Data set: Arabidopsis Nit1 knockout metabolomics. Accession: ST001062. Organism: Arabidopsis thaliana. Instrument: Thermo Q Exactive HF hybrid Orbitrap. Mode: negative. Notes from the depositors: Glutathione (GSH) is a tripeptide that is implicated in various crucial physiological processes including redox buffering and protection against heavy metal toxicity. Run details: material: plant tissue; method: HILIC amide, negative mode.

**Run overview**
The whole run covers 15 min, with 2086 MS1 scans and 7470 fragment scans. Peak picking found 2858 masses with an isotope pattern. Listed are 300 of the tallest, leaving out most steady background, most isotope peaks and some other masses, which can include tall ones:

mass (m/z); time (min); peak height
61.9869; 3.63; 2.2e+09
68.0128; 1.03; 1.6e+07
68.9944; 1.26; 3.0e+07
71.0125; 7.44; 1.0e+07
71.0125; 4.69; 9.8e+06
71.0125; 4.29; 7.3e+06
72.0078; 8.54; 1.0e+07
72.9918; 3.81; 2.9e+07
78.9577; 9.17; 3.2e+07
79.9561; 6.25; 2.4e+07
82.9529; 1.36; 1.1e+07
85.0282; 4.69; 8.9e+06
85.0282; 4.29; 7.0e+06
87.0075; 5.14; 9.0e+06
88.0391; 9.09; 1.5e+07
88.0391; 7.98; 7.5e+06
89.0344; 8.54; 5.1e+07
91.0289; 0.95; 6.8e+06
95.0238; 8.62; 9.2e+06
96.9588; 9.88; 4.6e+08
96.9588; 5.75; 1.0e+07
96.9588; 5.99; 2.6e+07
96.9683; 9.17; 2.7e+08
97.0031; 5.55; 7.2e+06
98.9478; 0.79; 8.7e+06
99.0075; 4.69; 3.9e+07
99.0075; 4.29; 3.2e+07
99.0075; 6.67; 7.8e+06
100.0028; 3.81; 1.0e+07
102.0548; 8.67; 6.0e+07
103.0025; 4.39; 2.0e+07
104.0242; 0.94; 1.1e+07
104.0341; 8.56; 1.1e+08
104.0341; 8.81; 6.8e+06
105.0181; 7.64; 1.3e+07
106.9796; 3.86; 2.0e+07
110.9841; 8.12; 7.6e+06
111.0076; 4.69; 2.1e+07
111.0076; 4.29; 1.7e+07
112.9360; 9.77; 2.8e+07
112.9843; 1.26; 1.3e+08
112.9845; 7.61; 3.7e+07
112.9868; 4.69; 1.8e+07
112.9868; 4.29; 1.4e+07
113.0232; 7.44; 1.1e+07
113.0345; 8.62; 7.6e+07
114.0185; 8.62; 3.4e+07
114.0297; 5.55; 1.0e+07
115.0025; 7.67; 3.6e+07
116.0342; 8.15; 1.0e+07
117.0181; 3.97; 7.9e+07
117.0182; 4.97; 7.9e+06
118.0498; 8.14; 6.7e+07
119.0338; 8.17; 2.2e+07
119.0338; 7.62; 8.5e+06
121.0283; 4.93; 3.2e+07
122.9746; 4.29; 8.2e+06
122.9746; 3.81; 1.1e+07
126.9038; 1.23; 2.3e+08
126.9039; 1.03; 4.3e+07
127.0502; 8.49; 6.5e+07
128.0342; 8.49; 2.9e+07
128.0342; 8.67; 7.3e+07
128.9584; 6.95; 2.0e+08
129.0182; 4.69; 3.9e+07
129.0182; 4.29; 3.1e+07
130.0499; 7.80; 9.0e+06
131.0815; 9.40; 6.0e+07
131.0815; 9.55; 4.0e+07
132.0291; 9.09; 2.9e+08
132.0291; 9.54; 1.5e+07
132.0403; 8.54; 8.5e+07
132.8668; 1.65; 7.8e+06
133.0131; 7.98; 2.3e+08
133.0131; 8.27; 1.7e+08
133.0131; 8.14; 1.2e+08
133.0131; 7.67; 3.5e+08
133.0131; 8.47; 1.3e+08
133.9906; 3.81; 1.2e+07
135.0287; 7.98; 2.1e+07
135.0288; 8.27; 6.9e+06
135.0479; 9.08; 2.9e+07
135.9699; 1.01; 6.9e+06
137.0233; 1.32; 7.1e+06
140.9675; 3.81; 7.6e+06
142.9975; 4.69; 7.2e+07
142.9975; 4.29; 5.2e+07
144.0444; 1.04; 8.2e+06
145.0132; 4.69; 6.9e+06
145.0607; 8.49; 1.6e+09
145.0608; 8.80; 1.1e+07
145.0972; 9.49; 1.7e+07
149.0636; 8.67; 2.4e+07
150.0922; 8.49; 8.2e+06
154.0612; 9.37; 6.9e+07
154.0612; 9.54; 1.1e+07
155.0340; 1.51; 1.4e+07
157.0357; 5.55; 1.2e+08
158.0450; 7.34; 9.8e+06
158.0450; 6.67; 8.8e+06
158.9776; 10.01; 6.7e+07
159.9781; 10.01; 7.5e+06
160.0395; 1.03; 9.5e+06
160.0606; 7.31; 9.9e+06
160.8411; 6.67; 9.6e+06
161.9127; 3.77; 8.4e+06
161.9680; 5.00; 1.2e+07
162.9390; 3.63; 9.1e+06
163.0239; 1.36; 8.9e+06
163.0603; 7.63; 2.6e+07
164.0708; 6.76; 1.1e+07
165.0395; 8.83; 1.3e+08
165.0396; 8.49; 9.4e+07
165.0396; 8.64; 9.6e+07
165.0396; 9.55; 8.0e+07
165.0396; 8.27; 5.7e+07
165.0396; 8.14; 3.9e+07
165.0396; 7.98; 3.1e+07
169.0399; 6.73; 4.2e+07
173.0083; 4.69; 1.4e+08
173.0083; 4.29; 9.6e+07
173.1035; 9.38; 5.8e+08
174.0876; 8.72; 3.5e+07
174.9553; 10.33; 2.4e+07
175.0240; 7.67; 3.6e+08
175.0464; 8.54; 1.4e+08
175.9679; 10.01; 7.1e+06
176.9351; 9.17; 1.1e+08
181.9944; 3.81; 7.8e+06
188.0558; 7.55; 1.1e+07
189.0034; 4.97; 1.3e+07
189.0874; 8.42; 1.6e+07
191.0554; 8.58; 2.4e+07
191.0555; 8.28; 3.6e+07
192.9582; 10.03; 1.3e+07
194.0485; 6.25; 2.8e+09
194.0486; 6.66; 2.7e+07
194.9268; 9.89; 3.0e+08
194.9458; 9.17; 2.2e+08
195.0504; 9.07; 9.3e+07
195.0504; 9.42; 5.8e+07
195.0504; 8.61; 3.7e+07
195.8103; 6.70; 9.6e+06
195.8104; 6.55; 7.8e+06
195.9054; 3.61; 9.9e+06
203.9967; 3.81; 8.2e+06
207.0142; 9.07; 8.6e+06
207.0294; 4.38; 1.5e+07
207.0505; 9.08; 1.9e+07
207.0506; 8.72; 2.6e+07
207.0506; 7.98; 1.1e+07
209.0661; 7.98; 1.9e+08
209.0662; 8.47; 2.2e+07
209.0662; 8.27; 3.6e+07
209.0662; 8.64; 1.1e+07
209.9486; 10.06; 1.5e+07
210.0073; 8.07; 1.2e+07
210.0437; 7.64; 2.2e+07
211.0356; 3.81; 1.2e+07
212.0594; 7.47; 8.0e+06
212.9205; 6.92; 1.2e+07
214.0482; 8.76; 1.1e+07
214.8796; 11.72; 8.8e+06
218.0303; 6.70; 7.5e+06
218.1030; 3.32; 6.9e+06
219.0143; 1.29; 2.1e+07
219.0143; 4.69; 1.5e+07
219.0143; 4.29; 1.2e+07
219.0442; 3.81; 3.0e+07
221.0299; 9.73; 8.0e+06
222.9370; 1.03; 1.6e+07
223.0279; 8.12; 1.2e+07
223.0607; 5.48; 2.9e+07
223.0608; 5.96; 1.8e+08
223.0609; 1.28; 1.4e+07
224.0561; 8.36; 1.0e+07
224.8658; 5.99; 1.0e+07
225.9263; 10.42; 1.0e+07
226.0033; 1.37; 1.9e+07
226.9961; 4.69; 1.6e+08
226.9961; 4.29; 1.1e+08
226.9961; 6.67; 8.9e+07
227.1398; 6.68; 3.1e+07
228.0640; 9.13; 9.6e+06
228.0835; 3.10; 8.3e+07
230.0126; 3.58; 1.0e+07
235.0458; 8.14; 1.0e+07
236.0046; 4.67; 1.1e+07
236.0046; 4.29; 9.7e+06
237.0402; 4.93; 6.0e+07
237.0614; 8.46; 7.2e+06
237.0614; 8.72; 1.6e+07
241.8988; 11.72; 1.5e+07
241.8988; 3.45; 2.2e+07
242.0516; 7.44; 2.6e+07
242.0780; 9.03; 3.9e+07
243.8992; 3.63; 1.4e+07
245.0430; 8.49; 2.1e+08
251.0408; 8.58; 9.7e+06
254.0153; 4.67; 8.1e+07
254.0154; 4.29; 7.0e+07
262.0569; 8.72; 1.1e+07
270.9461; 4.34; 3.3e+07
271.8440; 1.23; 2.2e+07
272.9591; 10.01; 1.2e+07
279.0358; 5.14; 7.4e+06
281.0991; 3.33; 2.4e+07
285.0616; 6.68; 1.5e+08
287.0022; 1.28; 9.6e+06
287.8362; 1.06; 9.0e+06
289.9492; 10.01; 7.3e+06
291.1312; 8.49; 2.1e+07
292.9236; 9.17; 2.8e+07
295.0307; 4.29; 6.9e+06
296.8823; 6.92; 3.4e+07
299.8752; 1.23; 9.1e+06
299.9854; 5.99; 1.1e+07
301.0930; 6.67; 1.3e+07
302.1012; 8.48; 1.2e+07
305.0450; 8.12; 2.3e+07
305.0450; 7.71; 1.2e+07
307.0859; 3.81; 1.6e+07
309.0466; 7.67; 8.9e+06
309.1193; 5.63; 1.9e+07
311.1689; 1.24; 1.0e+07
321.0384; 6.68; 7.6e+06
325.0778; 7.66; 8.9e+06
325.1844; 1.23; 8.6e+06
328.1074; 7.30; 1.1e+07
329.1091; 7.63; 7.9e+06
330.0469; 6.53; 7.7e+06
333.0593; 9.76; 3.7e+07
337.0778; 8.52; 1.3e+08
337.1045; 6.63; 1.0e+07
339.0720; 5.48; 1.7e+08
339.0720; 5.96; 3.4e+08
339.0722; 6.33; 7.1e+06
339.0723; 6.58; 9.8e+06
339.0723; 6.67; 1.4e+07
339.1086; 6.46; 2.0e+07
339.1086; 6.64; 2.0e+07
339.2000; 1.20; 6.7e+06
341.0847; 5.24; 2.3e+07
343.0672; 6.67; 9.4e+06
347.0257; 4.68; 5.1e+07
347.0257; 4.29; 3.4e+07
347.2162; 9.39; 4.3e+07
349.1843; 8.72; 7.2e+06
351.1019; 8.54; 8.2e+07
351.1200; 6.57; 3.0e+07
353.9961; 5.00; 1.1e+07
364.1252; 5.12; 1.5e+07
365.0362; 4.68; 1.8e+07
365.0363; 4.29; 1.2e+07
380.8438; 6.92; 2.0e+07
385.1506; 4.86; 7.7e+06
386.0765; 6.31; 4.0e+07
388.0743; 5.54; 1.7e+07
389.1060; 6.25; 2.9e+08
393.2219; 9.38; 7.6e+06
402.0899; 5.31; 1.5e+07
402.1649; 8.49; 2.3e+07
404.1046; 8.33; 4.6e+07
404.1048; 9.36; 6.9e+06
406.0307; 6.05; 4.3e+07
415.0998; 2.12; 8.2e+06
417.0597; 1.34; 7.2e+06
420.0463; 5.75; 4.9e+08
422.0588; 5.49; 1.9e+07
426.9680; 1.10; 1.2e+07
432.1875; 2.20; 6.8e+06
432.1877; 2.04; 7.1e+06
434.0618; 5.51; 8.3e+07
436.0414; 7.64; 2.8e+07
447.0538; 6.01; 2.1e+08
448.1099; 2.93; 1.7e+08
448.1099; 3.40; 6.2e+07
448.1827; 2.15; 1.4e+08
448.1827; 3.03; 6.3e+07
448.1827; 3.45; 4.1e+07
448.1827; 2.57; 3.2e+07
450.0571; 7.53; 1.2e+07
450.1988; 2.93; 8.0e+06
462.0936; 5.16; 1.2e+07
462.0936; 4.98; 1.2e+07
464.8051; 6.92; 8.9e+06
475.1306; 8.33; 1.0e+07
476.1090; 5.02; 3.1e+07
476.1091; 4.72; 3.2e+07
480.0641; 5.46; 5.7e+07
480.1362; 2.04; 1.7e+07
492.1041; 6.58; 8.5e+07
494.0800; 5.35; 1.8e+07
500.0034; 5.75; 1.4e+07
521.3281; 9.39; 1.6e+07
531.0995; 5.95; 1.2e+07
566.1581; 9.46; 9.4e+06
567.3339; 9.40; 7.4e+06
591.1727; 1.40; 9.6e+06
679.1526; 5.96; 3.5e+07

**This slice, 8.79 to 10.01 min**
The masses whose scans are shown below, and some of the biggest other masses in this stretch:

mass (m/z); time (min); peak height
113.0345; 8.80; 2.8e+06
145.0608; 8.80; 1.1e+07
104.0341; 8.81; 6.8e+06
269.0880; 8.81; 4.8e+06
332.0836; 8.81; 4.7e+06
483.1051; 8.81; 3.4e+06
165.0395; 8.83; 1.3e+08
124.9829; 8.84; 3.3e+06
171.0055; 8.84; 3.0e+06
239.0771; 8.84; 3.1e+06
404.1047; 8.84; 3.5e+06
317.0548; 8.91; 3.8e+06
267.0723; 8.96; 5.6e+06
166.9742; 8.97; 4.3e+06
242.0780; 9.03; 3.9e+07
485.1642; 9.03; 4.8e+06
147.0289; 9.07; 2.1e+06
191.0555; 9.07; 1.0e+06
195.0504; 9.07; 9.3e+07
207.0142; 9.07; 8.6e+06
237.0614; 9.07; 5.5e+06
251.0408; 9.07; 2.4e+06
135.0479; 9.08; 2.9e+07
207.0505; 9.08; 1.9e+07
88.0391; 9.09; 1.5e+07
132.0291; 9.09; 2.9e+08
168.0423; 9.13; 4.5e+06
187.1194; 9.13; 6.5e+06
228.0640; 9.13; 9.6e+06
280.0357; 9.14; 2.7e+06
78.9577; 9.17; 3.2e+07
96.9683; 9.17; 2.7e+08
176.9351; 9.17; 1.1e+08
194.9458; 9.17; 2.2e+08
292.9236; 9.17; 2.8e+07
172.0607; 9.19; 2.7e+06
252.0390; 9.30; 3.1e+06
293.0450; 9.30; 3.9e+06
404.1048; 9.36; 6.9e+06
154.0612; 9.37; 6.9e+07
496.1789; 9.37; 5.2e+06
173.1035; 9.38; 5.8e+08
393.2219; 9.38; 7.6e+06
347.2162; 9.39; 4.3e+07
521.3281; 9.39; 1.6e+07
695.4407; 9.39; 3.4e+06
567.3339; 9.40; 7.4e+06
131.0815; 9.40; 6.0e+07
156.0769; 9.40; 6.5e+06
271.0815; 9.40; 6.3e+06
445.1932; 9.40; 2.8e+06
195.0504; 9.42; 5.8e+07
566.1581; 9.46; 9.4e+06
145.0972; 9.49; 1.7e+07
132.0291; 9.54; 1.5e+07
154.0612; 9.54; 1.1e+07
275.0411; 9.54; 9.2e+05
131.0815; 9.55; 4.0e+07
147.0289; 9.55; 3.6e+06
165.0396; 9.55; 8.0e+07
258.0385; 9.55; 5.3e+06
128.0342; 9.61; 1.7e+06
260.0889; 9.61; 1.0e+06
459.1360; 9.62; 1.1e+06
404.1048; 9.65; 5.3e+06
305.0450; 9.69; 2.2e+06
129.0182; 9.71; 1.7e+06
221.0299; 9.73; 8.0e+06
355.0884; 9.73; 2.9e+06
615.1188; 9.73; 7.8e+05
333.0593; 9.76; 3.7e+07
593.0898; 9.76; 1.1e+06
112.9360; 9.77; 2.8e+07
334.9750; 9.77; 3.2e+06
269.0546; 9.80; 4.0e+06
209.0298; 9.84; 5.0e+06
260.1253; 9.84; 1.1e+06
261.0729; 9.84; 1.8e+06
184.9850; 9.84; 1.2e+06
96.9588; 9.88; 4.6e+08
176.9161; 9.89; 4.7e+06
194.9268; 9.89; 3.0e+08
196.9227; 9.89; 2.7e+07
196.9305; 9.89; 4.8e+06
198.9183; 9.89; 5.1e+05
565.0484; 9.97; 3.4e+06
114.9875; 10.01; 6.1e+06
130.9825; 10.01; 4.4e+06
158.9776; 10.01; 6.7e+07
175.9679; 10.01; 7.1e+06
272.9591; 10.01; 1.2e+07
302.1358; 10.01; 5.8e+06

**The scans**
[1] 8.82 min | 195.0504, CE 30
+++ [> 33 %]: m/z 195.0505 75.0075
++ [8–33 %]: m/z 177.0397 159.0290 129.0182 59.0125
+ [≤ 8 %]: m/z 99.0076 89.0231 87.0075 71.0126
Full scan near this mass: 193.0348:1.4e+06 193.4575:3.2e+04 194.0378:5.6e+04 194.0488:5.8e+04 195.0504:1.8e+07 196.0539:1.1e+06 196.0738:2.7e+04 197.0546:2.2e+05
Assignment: Formula C6H12O7, ion [M-H]-. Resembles Gluconic acid (O=C(O)C(O)C(O)C(O)C(O)CO) but not peak for peak; possibly an isomer.
Annotated peaks:
195.0505 C6H11O7- (precursor)
177.0397 C6H9O6- loss of H2O
159.0290 C6H7O5- loss of 2 H2O
129.0182 C5H5O4-
99.0076 C4H3O3-
89.0231 C3H5O3-
87.0075 C3H3O3-
75.0075 C2H3O3-
71.0126 C3H3O2-
59.0125 C2H3O2-

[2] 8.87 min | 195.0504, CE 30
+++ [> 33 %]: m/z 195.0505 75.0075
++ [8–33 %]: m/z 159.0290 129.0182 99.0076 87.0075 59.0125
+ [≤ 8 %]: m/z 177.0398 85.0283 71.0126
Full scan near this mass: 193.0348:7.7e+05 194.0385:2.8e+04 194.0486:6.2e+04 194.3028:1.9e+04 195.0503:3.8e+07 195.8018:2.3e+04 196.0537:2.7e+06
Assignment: Level 3: C6H12O7 | [M-H]- | Gluconic acid or isomer | O=C(O)C(O)C(O)C(O)C(O)CO. (Organooxygen compounds).
Annotated peaks:
195.0505 C6H11O7- (precursor)
177.0398 C6H9O6- loss of H2O
159.0290 C6H7O5- loss of 2 H2O
129.0182 C5H5O4-
99.0076 C4H3O3-
87.0075 C3H3O3-
85.0283 C4H5O2-
75.0075 C2H3O3-
71.0126 C3H3O2-
59.0125 C2H3O2-

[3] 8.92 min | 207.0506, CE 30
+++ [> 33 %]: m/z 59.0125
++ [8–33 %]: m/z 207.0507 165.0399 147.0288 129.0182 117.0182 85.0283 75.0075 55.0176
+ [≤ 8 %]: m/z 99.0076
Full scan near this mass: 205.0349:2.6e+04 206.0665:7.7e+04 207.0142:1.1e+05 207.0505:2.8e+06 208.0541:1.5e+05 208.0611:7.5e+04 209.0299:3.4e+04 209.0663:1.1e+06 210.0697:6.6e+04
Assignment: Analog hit: Ribono-1,4-lactone | O=C1OC(CO)C(O)C1O | [M+HCOO]- | delta +14.0157 | +CH2. Likely C6H10O5, observed as [M+HCOO]-. The formula is firmer than the structure.
Annotated peaks:
207.0507 C7H11O7- (precursor)
147.0288 C5H7O5- loss of C2H4O2
129.0182 C5H5O4- loss of C2H6O3
99.0076 C4H3O3-
85.0283 C4H5O2-
75.0075 C2H3O3-
59.0125 C2H3O2-

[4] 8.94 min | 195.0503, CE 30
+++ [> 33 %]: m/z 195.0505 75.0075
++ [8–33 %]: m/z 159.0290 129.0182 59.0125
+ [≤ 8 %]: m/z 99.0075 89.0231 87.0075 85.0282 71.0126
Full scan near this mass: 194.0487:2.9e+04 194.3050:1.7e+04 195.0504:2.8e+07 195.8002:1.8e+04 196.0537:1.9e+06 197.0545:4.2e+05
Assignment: Formula C6H12O7, ion [M-H]-. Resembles Gluconic acid (O=C(O)C(O)C(O)C(O)C(O)CO) but not peak for peak; possibly an isomer. Isomers are not excluded.
Annotated peaks:
195.0505 C6H11O7- (precursor)
159.0290 C6H7O5- loss of 2 H2O
129.0182 C5H5O4-
99.0075 C4H3O3-
89.0231 C3H5O3-
87.0075 C3H3O3-
85.0282 C4H5O2-
75.0075 C2H3O3-
71.0126 C3H3O2-
59.0125 C2H3O2-

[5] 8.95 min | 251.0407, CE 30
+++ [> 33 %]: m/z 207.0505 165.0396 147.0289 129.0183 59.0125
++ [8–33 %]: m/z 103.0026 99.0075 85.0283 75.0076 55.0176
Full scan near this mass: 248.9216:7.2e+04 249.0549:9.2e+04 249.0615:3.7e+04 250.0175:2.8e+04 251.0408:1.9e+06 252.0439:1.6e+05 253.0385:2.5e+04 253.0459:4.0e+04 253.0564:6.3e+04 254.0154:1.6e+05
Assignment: Ion C8H11O9-, likely [M-H]- of C8H12O9; structure open. (p = 0.99).
Annotated peaks:
207.0505 C7H11O7- loss of CO2
165.0396 C5H9O6- loss of C3H2O3
147.0289 C5H7O5-
129.0183 C5H5O4-
103.0026 C3H3O4-
99.0075 C4H3O3-
85.0283 C4H5O2-
75.0076 C2H3O3-
59.0125 C2H3O2-
55.0176 C3H3O-

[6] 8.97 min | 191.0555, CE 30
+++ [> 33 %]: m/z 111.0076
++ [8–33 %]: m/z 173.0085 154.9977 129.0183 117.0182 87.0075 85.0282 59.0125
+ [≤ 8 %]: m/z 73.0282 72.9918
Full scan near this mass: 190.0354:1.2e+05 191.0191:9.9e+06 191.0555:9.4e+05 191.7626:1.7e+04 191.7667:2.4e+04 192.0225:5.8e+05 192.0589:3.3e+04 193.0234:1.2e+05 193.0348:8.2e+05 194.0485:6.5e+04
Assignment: Ion formula C7H11O6-; adduct and structure open. (p = 0.95).
Annotated peaks:
129.0183 C5H5O4- loss of C2H6O2
117.0182 C4H5O4- loss of C3H6O2
111.0076 C5H3O3-
87.0075 C3H3O3-
85.0282 C4H5O2-
73.0282 C3H5O2-
72.9918 C2HO3-
59.0125 C2H3O2-

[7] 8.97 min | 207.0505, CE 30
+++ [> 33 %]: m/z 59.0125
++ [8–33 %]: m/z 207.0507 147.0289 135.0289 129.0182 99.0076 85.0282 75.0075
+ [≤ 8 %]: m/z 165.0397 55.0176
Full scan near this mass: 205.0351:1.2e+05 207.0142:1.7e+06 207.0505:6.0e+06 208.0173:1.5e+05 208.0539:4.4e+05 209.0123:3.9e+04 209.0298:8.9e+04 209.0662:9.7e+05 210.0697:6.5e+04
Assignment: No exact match. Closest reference: Ribono-1,4-lactone, O=C1OC(CO)C(O)C1O ([M+HCOO]- 193.0354), shifted by +14.0157 (+CH2). Ion C7H11O7-, neutral C6H10O5. Treat the relationship as a lead only.
Annotated peaks:
207.0507 C7H11O7- (precursor)
147.0289 C5H7O5- loss of C2H4O2
129.0182 C5H5O4- loss of C2H6O3
99.0076 C4H3O3-
85.0282 C4H5O2-
75.0075 C2H3O3-
59.0125 C2H3O2-

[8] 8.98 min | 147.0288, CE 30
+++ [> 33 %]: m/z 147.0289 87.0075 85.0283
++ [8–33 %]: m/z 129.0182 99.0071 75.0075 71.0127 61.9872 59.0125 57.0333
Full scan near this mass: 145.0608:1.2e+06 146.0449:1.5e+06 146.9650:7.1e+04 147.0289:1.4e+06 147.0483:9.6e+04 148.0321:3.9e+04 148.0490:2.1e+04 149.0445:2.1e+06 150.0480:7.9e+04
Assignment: Ion formula C5H7O5-; adduct and structure open. (p = 0.92).
Annotated peaks:
147.0289 C5H7O5- (precursor)
129.0182 C5H5O4- loss of H2O
99.0071 C4H3O3- loss of CH4O2
87.0075 C3H3O3- loss of C2H4O2
85.0283 C4H5O2- loss of CH2O3
75.0075 C2H3O3- loss of C3H4O2
71.0127 C3H3O2- loss of C2H4O3
59.0125 C2H3O2- loss of C3H4O3
57.0333 C3H5O- loss of C2H2O4

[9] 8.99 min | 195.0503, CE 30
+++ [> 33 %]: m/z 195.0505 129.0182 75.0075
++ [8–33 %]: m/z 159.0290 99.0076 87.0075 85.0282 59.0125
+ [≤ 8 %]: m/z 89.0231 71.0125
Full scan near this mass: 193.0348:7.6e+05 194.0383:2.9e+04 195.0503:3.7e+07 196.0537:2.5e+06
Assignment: C6H12O7, [M-H]-: Gluconic acid or an isomer (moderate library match). O=C(O)C(O)C(O)C(O)C(O)CO A positional isomer or stereoisomer could give the same spectrum. Class: Organooxygen compounds.
Annotated peaks:
195.0505 C6H11O7- (precursor)
159.0290 C6H7O5- loss of 2 H2O
129.0182 C5H5O4-
99.0076 C4H3O3-
89.0231 C3H5O3-
87.0075 C3H3O3-
85.0282 C4H5O2-
75.0075 C2H3O3-
71.0125 C3H3O2-
59.0125 C2H3O2-

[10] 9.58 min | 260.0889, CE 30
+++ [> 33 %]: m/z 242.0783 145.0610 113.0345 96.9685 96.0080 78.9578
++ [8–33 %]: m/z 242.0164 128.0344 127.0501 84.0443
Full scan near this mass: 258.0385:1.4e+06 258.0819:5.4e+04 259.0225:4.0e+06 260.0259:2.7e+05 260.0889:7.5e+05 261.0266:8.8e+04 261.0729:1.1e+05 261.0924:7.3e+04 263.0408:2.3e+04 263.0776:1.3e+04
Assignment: Ion C9H14N3O6-, likely [M-H]- of C9H15N3O6; structure open. (p = 0.94).
Annotated peaks:
145.0610 C5H9N2O3-
128.0344 C5H6NO3-
127.0501 C5H7N2O2-
113.0345 C4H5N2O2-
96.0080 C4H2NO2-
84.0443 C4H6NO-
Chance of each structure for C9H15N3O6 [M-H]-:
aspartylglutamine, NC(=O)CCC(NC(=O)C(N)CC(=O)O)C(=O)O: 29%
glu-asn, NC(=O)CC(NC(=O)C(N)CCC(=O)O)C(=O)O: 13%
not listed: 58%

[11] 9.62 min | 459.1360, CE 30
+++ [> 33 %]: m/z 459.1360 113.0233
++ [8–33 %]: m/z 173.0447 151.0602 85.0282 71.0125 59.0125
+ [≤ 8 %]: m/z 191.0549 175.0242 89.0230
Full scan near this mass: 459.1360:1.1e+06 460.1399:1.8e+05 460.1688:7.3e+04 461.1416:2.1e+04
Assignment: Ranked ion formulas (unconfirmed): C16H27O15- 0.66; C17H23N4O11- 0.32. Under C16H27O15-: peaks explained: 191.0549 C7H11O6-, 175.0242 C6H7O6-, 173.0447 C7H9O5-, 151.0602 C5H11O5-, 113.0233 C5H5O3-, 89.0230 C3H5O3-, 85.0282 C4H5O2-, 71.0125 C3H3O2-, 59.0125 C2H3O2-. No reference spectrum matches. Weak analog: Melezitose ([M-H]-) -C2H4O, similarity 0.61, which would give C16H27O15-.

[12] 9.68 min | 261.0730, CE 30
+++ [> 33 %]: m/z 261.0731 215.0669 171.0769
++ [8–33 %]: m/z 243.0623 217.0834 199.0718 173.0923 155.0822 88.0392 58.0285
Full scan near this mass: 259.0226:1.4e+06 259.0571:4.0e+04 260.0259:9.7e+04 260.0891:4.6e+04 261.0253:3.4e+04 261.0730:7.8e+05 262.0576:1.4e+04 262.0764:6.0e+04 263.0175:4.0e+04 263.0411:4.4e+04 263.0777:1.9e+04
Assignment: Mass differences fit CH2O2 to 215.0669. Small ions: 88.0392 C3H6NO2-, 58.0285 C2H4NO-. Ranked ion formulas (unconfirmed): C7H18O8P- 0.16. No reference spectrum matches.

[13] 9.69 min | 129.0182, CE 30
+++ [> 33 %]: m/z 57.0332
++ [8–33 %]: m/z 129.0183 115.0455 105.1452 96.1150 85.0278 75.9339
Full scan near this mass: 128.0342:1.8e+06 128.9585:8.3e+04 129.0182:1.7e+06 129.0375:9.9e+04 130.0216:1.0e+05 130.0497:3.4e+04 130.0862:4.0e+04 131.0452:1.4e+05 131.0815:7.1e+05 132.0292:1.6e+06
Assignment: Best ion formula, uncertain: C5H5O4-. This scan alone may not settle the call. (p = 0.75).
Annotated peaks:
129.0183 C5H5O4- (precursor)
85.0278 C4H5O2- loss of CO2
57.0332 C3H5O- loss of C2O3

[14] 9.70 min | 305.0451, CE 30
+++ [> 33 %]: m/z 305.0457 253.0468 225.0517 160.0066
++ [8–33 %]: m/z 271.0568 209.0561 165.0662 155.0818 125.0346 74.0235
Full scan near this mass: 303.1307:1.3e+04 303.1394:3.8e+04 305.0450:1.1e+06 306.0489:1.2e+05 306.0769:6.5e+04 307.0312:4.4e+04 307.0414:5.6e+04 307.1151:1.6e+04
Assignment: Best ion formula, uncertain: C10H13N2O7S-.

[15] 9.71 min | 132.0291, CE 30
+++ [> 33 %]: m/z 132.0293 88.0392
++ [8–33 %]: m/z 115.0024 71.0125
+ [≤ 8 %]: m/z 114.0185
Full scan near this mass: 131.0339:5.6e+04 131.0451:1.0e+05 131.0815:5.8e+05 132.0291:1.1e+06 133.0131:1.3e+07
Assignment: Tentatively Aspartic acid, NC(CC(=O)O)C(=O)O (C4H7NO4, [M-H]-). (p = 0.55).
Annotated peaks:
132.0293 C4H6NO4- (precursor)
115.0024 C4H3O4- loss of NH3
114.0185 C4H4NO3- loss of H2O
88.0392 C3H6NO2- loss of CO2
71.0125 C3H3O2- loss of CH3NO2
Chance of each structure for C4H7NO4 [M-H]-:
Aspartic acid, NC(CC(=O)O)C(=O)O: 55%
not listed: 45%

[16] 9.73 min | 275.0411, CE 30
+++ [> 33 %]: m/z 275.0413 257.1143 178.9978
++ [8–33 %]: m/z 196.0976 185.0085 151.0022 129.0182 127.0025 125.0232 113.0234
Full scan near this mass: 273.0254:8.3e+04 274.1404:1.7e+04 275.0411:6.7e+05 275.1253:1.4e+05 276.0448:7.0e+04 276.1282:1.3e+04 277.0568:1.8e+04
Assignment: Small ions: 127.0025 C5H3O4-, 113.0234 C5H5O3-. Formula: undetermined. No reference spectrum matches.

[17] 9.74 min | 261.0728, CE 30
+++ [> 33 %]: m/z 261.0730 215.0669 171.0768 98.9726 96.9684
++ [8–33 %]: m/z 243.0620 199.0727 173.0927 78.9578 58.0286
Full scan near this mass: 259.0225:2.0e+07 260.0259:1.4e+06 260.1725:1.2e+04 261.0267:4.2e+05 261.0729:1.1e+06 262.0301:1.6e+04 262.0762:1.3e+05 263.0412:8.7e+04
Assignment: Small ions: 58.0286 C2H4NO-. Formula: undetermined. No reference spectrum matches.

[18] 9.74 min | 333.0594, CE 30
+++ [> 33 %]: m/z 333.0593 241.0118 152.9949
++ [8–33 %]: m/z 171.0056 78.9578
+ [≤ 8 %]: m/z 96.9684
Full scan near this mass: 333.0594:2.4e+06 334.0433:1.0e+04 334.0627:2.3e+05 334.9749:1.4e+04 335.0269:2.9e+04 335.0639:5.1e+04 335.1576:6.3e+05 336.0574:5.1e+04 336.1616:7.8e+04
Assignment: Mass differences fit C6H10O5 to 171.0056, C6H12O6 to 152.9949. Ranked ion formulas (unconfirmed): C10H14N4O7P- 0.47. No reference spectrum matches.

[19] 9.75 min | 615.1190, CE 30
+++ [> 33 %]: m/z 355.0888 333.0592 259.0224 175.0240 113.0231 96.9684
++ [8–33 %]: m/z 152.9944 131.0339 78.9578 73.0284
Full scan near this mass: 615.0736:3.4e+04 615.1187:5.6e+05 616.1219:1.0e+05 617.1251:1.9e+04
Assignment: Small ions: 113.0231 C5H5O3-, 73.0284 C3H5O2-. Ranked ion formulas (unconfirmed): C29H29O11P2- 0.32. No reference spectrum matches.

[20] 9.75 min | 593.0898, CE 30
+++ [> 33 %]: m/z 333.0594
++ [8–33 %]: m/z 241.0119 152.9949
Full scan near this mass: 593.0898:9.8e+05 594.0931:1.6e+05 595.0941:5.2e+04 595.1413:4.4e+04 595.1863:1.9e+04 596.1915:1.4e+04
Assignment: Ranked ion formulas (unconfirmed): C22H26O17P- 0.45. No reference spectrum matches.

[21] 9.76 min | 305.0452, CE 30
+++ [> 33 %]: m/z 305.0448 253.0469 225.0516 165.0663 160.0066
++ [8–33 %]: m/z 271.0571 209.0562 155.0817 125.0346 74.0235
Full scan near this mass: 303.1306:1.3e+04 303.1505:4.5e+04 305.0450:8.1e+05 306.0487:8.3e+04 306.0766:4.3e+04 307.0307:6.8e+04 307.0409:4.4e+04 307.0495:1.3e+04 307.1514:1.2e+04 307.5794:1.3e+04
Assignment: Best ion formula, uncertain: C10H13N2O7S-. (p = 0.81).
Annotated peaks:
305.0448 C10H13N2O7S- (precursor)
209.0562 C9H9N2O4- loss of CH4O3S
165.0663 C8H9N2O2-
160.0066 C5H6NO3S-
155.0817 C7H11N2O2-
125.0346 C5H5N2O2-
74.0235 C2H4NO2-

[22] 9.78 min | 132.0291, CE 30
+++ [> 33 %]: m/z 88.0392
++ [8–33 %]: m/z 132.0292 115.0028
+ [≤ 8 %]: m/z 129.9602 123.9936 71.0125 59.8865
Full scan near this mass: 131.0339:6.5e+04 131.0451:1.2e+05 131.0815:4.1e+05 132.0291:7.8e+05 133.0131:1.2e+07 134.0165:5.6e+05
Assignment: Tentatively Aspartic acid, NC(CC(=O)O)C(=O)O (C4H7NO4, [M-H]-). (p = 0.54). Likely class: Carboxylic acids and derivatives.
Annotated peaks:
132.0292 C4H6NO4- (precursor)
115.0028 C4H3O4- loss of NH3
88.0392 C3H6NO2- loss of CO2
71.0125 C3H3O2- loss of CH3NO2
Chance of each structure for C4H7NO4 [M-H]-:
Aspartic acid, NC(CC(=O)O)C(=O)O: 54%
not listed: 46%

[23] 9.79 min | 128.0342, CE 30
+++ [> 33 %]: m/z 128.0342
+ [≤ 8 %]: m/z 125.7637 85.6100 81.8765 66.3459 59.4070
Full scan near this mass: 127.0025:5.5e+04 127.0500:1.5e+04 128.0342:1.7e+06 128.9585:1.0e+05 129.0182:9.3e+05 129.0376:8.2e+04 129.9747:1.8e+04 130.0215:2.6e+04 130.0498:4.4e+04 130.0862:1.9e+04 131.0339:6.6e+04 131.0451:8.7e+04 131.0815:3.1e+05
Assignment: Best ion formula, uncertain: C5H6NO3-. This scan alone may not settle the call.

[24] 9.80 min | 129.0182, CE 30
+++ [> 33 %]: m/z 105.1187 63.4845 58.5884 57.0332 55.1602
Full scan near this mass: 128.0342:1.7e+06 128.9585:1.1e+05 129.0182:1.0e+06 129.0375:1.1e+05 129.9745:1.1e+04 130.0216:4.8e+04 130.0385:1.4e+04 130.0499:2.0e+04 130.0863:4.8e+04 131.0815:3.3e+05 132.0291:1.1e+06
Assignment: Best ion formula, uncertain: C5H5O4-. This scan alone may not settle the call. Some main peaks are unassigned, so the spectrum may be mixed.

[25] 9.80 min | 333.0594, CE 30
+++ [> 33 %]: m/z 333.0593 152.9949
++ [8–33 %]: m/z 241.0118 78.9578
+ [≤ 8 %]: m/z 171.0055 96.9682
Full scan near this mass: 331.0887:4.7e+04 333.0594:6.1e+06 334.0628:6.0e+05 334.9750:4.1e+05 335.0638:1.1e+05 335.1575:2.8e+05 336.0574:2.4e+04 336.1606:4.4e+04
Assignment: Mass differences fit C6H10O5 to 171.0055, C6H12O6 to 152.9949. Ranked ion formulas (unconfirmed): C10H14N4O7P- 0.47. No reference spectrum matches.

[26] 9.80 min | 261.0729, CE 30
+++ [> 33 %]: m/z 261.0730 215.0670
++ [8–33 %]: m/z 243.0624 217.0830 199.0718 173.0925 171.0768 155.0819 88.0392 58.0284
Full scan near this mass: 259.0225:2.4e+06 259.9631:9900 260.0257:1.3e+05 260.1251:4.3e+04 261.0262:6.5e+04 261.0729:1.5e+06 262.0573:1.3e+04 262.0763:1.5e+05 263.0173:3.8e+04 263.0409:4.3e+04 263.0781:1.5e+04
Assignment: Small ions: 88.0392 C3H6NO2-, 58.0284 C2H4NO-. Ranked ion formulas (unconfirmed): C7H18O8P- 0.15. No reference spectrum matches.

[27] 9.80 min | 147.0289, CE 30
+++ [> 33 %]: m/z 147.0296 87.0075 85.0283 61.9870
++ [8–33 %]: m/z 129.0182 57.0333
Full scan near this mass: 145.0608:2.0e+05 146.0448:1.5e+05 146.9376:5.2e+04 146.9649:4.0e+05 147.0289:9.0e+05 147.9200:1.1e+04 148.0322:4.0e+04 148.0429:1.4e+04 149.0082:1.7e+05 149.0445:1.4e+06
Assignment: Ion formula C5H7O5-; adduct and structure open. (p = 0.92).
Annotated peaks:
147.0296 C5H7O5- (precursor)
129.0182 C5H5O4- loss of H2O
87.0075 C3H3O3- loss of C2H4O2
85.0283 C4H5O2- loss of CH2O3
57.0333 C3H5O- loss of C2H2O4

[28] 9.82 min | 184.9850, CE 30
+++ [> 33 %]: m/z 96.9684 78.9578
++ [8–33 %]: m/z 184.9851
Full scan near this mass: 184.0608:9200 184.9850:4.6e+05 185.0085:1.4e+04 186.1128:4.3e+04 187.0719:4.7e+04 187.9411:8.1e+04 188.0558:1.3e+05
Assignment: Tentatively 3-phosphoglyceric acid, O=C(O)C(O)COP(=O)(O)O (C3H7O7P, [M-H]-). (p = 0.59).
Annotated peaks:
184.9851 C3H6O7P- (precursor)
96.9684 H2O4P- loss of C3H4O3
78.9578 O3P-
Chance of each structure for C3H7O7P [M-H]-:
3-phosphoglyceric acid, O=C(O)C(O)COP(=O)(O)O: 59%
2-phosphoglyceric acid, O=C(O)C(CO)OP(=O)(O)O: 22%
phosphono 2,3-dihydroxypropanoate, O=C(OP(=O)(O)O)C(O)CO: 3%
not listed: 16%

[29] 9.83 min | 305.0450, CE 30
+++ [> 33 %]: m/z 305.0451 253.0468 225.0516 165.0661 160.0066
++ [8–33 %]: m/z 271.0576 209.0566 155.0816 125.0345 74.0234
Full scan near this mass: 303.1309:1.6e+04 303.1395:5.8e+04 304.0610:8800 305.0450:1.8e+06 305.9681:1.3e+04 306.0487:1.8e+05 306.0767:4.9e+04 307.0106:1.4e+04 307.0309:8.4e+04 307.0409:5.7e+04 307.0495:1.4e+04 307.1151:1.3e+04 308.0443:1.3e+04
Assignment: Best ion formula, uncertain: C10H13N2O7S-.

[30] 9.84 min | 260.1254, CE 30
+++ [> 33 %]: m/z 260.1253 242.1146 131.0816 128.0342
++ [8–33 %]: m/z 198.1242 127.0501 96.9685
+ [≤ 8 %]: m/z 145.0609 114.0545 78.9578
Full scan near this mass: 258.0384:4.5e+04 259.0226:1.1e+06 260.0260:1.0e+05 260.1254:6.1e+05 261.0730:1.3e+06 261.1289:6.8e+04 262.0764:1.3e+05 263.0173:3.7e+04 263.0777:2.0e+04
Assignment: Mass differences fit C5H7NO3 to 131.0816. Small ions: 128.0342 C5H6NO3-, 114.0545 C5H8NO2-. Formula: undetermined. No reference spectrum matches.

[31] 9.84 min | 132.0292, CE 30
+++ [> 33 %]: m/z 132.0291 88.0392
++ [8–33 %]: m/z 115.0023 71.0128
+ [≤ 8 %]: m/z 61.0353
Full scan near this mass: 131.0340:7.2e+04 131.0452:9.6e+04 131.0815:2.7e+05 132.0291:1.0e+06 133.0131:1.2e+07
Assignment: Tentatively Aspartic acid, NC(CC(=O)O)C(=O)O (C4H7NO4, [M-H]-). (p = 0.55). Likely class: Carboxylic acids and derivatives.
Annotated peaks:
132.0291 C4H6NO4- (precursor)
115.0023 C4H3O4- loss of NH3
88.0392 C3H6NO2- loss of CO2
71.0128 C3H3O2- loss of CH3NO2
Chance of each structure for C4H7NO4 [M-H]-:
Aspartic acid, NC(CC(=O)O)C(=O)O: 55%
not listed: 45%

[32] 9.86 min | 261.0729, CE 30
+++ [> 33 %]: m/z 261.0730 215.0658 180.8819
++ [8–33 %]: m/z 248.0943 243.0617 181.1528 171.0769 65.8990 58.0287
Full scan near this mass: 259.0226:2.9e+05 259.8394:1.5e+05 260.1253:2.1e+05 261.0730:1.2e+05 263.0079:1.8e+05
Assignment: Mass differences fit CH2O2 to 215.0658. Small ions: 58.0287 C2H4NO-. Formula: undetermined. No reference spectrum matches.

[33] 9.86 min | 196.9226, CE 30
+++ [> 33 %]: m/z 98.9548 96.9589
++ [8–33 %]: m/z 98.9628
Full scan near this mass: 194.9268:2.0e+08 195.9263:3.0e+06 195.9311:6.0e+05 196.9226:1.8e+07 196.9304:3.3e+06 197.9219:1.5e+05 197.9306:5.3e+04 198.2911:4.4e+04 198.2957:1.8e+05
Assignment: Reads as inorganic or metal-containing ion. (p = 0.80)

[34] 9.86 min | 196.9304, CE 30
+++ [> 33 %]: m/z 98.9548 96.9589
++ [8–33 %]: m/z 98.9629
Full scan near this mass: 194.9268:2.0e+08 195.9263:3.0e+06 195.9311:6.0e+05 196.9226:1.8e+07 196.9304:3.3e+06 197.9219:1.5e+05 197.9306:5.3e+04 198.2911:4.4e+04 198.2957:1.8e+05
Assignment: Reads as inorganic or metal-containing ion. (p = 0.80) The spectrum may be mixed.

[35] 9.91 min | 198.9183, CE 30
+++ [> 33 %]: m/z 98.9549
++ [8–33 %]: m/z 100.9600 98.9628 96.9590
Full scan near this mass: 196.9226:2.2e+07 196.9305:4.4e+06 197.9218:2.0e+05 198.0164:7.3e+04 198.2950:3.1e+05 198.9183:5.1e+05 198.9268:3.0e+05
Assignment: Reads as inorganic or metal-containing ion. (p = 0.80)

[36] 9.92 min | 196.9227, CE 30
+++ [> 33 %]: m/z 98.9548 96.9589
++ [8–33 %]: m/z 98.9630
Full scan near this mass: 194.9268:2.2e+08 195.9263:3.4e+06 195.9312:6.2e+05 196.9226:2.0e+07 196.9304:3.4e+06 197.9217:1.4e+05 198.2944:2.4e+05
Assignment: Reads as inorganic or metal-containing ion. (p = 0.80)

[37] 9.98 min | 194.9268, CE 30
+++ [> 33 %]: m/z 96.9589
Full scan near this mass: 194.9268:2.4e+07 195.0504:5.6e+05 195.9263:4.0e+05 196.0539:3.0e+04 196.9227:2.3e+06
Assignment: Reads as inorganic or metal-containing ion. This scan alone may not settle the call. (p = 0.78)

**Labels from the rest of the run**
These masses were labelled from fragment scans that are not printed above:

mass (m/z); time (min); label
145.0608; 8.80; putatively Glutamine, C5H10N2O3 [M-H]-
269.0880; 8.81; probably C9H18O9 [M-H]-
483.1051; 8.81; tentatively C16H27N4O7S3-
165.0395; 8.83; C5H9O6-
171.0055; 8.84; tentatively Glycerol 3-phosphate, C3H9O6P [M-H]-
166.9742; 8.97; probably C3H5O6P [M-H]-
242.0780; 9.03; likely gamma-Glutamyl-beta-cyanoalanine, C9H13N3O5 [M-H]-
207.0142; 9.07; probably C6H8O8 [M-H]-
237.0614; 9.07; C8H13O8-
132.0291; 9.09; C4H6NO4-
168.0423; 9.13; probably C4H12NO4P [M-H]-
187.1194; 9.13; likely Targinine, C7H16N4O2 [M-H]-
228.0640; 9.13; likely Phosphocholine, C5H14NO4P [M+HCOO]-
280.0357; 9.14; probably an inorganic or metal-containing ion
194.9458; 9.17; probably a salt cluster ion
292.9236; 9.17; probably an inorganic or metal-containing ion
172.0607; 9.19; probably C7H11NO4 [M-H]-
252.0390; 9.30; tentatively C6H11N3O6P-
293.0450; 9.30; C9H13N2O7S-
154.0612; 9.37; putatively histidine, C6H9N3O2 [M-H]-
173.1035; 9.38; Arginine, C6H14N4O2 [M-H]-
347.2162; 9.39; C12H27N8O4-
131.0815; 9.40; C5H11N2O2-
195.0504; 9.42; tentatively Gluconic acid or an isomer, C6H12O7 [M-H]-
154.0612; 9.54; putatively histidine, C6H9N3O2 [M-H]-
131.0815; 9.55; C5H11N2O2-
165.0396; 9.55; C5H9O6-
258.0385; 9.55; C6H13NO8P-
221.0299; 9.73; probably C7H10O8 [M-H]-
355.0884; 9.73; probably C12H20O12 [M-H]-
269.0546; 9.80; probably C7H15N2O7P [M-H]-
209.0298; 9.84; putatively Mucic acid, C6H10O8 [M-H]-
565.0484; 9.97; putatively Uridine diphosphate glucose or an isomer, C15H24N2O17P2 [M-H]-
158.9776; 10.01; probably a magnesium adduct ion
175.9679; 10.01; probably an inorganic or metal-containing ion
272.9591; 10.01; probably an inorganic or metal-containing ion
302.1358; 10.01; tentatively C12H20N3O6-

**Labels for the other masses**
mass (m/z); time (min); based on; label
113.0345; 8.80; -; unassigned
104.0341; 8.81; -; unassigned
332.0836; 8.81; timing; probably [M+NO3]- of the molecule that gives 269.0880 (C9H18O9)
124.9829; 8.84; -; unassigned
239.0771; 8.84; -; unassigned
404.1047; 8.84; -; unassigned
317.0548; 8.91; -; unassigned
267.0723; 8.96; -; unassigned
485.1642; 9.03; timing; probably [2M-H]- of the molecule that gives 242.0780 (likely gamma-Glutamyl-beta-cyanoalanine)
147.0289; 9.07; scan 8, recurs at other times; C5H7O5- (perhaps background, or a peak's tail)
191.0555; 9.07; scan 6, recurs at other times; C7H11O6- (perhaps background, or a peak's tail)
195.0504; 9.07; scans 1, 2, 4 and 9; tentatively Gluconic acid or an isomer, C6H12O7 [M-H]-
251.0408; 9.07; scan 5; probably C8H12O9 [M-H]-
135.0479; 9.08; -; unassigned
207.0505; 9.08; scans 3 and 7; probably C6H10O5 [M+HCOO]-
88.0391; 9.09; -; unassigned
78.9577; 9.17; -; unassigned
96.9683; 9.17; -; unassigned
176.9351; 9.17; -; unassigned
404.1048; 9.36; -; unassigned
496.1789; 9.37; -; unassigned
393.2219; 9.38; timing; probably [M+HCOO]- of the molecule that gives 347.2162 (C12H28N8O4)
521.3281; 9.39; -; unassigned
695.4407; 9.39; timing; probably [2M-H]- of the molecule that gives 347.2162 (C12H28N8O4)
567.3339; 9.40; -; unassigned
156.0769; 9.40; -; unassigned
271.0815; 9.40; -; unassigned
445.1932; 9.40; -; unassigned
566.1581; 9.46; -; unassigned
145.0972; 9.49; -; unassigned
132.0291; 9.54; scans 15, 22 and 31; tentatively Aspartic acid, C4H7NO4 [M-H]-
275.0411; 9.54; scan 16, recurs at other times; unassigned (perhaps background, or a peak's tail)
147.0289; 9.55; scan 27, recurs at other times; C5H7O5- (perhaps background, or a peak's tail)
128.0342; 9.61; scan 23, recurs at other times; tentatively C5H6NO3- (perhaps background, or a peak's tail)
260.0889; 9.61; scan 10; probably C9H15N3O6 [M-H]-
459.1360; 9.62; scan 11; unassigned
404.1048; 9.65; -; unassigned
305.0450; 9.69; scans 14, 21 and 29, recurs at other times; tentatively C10H13N2O7S- (perhaps background, or a peak's tail)
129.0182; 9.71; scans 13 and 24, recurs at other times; tentatively C5H5O4- (perhaps background, or a peak's tail)
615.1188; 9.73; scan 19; unassigned
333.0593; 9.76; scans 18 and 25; unassigned
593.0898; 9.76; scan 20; unassigned
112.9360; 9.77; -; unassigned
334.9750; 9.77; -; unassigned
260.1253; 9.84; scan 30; unassigned
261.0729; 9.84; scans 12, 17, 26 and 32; unassigned
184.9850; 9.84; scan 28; tentatively 3-phosphoglyceric acid, C3H7O7P [M-H]-
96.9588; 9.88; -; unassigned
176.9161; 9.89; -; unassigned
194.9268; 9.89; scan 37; probably an inorganic or metal-containing ion
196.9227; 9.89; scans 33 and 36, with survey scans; probably an isotope peak of 194.9268
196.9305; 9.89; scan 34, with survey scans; probably an isotope peak of 194.9268
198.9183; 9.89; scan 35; probably an inorganic or metal-containing ion
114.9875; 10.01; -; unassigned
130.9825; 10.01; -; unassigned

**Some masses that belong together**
- At 8.81 min, 2 masses probably come from one molecule, C9H18O9: 269.0880 [M-H]- and 332.0836 [M+NO3]-.
- At 9.03 min, 2 masses probably come from one molecule, likely gamma-Glutamyl-beta-cyanoalanine (C9H13N3O5): 242.0780 [M-H]- and 485.1642 [2M-H]-.
- At 9.39 min, 3 masses probably come from one molecule, C12H28N8O4: 347.2162 [M-H]-, 393.2219 [M+HCOO]- and 695.4407 [2M-H]-.